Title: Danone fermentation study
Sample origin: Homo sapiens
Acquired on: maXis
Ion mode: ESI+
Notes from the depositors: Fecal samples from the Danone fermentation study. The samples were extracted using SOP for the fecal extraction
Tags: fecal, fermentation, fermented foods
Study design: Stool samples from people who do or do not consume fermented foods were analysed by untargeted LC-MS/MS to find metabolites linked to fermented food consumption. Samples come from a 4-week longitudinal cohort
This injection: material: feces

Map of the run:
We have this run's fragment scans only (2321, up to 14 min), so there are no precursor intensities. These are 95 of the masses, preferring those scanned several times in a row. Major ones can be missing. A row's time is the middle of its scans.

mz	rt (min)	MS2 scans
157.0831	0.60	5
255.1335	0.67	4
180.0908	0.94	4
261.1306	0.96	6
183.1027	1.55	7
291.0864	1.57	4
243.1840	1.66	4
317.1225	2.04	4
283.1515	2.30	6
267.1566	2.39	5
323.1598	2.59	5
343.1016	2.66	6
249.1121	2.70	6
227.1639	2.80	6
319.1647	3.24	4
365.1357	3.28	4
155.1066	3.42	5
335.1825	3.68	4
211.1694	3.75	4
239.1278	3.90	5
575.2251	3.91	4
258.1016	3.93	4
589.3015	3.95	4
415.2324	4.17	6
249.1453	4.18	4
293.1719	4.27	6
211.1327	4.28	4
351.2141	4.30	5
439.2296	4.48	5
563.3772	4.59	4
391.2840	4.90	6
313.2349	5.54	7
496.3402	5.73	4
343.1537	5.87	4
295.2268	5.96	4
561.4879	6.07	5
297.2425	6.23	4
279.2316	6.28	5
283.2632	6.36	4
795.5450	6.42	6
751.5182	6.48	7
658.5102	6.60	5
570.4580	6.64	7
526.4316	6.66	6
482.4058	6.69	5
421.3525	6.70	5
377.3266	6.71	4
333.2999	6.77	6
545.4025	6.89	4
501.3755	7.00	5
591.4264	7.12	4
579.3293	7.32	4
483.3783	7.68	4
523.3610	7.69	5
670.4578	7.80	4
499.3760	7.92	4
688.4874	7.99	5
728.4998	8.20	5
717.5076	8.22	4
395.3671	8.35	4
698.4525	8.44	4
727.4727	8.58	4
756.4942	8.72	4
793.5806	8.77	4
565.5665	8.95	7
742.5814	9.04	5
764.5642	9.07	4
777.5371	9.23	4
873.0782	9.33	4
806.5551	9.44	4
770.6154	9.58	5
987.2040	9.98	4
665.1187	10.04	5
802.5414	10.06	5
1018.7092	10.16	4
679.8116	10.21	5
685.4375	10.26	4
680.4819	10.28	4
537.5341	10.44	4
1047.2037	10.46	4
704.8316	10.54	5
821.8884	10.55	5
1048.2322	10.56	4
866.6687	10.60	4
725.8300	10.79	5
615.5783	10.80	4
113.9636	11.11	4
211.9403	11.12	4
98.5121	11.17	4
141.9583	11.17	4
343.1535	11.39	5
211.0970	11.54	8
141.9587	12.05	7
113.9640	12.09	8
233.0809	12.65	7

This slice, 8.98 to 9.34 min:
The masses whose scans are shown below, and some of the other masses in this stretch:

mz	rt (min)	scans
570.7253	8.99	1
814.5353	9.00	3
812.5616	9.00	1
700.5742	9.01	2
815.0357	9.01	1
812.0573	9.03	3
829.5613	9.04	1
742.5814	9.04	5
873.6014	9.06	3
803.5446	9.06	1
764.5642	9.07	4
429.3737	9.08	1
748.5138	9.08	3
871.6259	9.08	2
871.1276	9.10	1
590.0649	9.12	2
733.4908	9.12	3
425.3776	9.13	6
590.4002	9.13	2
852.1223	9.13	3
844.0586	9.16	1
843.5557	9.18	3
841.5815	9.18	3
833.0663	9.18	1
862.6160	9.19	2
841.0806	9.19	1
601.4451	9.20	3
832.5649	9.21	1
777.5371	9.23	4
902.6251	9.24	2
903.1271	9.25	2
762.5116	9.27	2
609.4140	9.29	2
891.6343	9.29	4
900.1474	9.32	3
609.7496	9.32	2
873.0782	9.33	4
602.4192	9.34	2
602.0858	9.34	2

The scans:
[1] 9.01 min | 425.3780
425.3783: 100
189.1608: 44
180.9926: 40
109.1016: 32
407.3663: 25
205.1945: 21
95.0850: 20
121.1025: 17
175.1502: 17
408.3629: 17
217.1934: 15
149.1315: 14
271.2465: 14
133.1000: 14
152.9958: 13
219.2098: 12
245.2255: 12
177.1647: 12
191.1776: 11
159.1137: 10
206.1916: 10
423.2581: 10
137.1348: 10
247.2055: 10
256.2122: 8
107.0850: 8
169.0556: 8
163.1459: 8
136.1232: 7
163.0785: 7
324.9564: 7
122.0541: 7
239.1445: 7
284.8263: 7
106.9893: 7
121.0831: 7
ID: The ion is C30H49O+.

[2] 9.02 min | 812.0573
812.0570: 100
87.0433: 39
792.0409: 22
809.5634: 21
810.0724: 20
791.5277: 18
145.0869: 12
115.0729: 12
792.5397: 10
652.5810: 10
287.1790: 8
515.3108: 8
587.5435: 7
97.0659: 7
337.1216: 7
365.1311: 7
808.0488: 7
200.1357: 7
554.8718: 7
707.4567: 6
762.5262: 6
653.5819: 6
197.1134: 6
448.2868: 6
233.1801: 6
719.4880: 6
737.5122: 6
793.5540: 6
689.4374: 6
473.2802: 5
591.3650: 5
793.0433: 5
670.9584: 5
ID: Low-mass fragments fit 145.0869 C7H13O3+, 87.0433 C4H7O2+.

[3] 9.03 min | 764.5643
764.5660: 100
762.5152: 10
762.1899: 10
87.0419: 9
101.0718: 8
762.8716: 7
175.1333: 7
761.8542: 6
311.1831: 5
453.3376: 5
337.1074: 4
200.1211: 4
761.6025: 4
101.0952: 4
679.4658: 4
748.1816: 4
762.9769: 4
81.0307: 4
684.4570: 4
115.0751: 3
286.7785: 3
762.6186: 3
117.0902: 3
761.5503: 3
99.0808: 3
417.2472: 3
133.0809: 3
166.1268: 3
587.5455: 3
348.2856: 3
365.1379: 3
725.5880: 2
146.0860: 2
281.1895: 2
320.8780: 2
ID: The ion is C42H79NNaO9+. Another ion of the same compound would help confirm this.

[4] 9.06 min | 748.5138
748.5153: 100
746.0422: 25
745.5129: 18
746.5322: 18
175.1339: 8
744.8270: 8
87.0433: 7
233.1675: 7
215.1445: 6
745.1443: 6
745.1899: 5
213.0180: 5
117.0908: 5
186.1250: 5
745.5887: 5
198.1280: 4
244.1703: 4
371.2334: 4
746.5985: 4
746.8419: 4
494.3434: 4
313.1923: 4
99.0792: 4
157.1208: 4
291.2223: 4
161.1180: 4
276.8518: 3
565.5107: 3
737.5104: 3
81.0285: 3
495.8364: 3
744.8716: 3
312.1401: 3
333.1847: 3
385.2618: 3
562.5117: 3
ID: Low-mass fragments fit 161.1180 C8H17O3+, 87.0433 C4H7O2+.

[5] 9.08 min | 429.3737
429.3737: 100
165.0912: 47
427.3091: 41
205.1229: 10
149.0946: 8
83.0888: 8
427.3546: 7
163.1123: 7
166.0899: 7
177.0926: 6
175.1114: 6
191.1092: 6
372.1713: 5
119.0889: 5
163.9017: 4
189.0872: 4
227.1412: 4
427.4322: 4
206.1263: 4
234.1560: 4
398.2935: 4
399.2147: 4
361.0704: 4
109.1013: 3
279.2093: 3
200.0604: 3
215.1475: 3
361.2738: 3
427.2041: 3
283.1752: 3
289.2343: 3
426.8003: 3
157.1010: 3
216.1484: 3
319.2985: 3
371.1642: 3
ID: The ion is C29H49O2+.

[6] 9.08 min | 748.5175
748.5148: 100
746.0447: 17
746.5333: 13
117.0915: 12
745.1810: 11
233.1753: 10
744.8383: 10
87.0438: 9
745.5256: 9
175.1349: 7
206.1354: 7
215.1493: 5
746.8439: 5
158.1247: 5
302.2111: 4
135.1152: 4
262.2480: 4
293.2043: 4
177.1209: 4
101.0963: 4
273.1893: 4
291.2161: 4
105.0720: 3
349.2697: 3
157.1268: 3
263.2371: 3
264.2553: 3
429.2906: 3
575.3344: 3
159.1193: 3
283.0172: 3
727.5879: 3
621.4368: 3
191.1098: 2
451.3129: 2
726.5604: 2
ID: Low-mass fragments fit 117.0915 C6H13O2+, 101.0963 C6H13O+, 87.0438 C4H7O2+.

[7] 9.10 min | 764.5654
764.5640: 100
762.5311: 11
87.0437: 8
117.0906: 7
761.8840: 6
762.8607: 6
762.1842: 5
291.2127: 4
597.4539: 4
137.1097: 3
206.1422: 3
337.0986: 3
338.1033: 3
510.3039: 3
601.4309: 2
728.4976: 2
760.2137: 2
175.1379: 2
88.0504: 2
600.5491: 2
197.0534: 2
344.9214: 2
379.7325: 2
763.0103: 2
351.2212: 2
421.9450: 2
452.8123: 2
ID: Ion formula probably C42H79NNaO9+. Another ion of the same compound would help confirm this.

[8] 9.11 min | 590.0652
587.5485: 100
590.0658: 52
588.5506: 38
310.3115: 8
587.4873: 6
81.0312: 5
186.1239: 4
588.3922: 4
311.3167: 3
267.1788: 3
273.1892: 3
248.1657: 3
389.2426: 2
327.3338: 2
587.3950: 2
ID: Reads as inorganic or metal-containing ion. This scan alone may not settle the call.

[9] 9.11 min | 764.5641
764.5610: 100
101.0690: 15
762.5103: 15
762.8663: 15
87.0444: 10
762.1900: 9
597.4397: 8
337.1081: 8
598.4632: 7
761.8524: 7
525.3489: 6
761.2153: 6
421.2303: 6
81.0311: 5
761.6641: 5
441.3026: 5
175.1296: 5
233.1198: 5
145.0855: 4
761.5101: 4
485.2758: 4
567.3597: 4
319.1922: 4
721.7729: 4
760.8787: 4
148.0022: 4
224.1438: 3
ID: Ion formula probably C42H79NNaO9+. Another ion of the same compound would help confirm this.

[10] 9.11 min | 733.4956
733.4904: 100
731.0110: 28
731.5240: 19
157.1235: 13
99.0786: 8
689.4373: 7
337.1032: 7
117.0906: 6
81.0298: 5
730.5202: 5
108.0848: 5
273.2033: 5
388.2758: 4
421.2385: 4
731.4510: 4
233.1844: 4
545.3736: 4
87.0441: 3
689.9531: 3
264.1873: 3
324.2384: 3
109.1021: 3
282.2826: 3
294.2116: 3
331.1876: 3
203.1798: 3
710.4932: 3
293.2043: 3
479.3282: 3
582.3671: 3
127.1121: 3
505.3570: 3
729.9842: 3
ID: Low-mass fragments fit 127.1121 C8H15O+, 109.1021 C8H13+, 87.0441 C4H7O2+.

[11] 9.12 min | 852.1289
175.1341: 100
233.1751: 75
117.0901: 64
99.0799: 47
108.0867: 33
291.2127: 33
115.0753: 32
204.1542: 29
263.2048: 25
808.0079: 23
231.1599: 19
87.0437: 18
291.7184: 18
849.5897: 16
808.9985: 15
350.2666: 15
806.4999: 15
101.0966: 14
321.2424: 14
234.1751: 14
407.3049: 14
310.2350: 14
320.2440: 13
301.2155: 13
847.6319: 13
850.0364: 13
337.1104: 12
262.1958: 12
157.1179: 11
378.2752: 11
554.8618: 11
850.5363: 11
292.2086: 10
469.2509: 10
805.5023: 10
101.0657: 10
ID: Low-mass fragments fit 101.0966 C6H13O+, 87.0437 C4H7O2+.

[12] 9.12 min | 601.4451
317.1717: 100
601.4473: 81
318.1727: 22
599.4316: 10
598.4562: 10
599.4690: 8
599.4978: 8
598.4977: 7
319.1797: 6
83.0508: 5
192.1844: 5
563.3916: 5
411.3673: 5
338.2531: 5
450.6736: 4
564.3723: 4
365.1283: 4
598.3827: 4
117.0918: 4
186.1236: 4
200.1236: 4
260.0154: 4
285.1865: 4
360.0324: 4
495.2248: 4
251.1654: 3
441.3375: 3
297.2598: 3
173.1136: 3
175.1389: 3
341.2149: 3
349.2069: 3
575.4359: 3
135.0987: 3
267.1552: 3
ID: Ion formula probably C37H61O6+.

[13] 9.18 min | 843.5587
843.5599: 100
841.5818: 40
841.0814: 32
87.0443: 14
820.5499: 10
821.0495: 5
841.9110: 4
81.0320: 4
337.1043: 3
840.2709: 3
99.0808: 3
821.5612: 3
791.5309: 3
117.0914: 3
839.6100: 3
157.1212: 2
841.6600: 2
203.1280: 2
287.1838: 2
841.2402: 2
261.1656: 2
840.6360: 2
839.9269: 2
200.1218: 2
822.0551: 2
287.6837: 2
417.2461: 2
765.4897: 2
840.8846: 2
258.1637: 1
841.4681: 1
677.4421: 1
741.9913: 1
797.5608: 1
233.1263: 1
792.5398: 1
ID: Low-mass fragments fit 117.0914 C6H13O2+, 99.0808 C6H11O+, 87.0443 C4H7O2+.

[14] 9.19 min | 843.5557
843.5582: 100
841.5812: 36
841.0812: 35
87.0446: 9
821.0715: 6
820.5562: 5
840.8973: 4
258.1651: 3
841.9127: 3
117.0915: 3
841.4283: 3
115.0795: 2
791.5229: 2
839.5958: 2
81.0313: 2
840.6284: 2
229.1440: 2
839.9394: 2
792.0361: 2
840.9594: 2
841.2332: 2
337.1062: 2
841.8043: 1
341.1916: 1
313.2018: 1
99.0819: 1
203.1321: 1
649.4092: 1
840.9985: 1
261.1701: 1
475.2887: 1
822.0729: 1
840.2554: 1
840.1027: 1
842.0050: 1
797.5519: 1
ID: Low-mass fragments fit 117.0915 C6H13O2+, 87.0446 C4H7O2+.

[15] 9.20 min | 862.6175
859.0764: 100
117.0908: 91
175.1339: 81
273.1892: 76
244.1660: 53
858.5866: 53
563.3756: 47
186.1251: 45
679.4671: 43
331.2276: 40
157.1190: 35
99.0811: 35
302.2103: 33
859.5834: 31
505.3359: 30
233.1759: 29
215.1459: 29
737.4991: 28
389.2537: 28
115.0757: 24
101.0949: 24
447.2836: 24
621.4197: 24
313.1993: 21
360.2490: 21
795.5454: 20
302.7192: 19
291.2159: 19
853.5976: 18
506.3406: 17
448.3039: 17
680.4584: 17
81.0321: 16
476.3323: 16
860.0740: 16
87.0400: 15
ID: Low-mass fragments fit 115.0757 C6H11O2+, 99.0811 C6H11O+.

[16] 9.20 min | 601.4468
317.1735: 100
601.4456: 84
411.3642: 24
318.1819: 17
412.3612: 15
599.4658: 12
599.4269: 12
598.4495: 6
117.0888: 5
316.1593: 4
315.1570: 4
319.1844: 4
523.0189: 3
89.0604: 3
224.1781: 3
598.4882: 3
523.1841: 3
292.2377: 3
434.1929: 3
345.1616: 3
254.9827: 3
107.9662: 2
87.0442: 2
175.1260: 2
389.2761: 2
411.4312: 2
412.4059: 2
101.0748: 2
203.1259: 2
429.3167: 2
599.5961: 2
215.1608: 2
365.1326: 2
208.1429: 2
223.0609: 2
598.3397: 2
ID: Ion formula probably C37H61O6+. This scan alone may not settle the call.
Peak formulas, by exact mass:
  m/z 317.1735 C19H25O4+
  m/z 318.1819 C19H26O4+•
  m/z 411.3642 C29H47O+ (loss of C8H14O5)
  m/z 601.4456 C37H61O6+ precursor

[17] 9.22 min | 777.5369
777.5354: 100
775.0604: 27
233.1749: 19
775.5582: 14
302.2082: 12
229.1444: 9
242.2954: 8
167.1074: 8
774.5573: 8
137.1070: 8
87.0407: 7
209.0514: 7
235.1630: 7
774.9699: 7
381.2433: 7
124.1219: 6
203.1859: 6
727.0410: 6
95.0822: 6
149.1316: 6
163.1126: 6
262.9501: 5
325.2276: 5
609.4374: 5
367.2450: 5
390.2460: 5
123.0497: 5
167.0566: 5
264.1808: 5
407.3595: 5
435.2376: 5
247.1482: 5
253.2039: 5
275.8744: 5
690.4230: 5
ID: Low-mass fragments fit 167.1074 C10H15O2+, 163.1126 C11H15O+, 149.1316 C11H17+, 137.1070 C8H13N2+.

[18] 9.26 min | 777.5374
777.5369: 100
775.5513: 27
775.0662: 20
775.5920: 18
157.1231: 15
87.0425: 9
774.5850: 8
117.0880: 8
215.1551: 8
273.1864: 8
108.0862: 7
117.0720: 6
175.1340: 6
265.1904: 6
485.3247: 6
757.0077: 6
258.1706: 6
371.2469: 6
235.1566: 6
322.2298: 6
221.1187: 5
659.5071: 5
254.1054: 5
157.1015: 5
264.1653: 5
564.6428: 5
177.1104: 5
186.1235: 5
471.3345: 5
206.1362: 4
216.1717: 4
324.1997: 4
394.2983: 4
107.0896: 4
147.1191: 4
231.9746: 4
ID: Low-mass fragments fit 157.1231 C9H17O2+, 157.1015 C12H13+.

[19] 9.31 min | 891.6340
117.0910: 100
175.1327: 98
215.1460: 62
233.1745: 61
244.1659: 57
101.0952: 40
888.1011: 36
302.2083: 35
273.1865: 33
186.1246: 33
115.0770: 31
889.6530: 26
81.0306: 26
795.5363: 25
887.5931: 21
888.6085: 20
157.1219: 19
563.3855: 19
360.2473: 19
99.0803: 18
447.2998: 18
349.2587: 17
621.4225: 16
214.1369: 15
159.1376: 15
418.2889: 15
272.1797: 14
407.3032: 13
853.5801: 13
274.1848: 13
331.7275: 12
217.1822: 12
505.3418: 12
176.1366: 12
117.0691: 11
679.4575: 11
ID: Low-mass fragments fit 117.0691 C9H9+.

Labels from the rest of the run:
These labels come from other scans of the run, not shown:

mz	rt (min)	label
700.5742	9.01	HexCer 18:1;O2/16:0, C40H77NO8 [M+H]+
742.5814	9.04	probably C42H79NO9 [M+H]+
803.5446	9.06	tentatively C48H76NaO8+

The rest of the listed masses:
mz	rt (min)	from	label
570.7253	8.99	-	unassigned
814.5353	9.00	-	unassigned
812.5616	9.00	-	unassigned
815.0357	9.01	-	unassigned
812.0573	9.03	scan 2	unassigned
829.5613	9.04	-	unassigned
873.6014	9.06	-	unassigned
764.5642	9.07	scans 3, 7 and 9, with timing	probably [M+Na]+ of the molecule that gives 742.5814 (C42H79NO9)
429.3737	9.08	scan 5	probably C29H49O2+
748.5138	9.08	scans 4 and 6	unassigned
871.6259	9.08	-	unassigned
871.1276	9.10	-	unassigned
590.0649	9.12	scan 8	probably an inorganic or metal-containing ion
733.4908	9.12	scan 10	unassigned
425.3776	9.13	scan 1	probably C30H49O+
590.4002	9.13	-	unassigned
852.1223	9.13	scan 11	unassigned
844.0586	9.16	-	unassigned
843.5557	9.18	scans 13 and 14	unassigned
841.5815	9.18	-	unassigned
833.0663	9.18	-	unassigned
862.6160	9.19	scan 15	unassigned
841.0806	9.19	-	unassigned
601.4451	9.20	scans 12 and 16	tentatively C37H61O6+
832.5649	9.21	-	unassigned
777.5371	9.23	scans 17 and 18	unassigned
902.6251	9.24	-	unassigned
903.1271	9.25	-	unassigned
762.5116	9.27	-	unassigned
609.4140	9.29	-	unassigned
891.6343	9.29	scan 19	unassigned
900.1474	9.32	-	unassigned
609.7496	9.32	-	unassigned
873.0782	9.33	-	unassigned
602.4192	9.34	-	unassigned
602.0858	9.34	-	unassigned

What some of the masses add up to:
- At 9.04 min, 2 masses probably come from one molecule, C42H79NO9: 742.5814 [M+H]+ and 764.5642 [M+Na]+.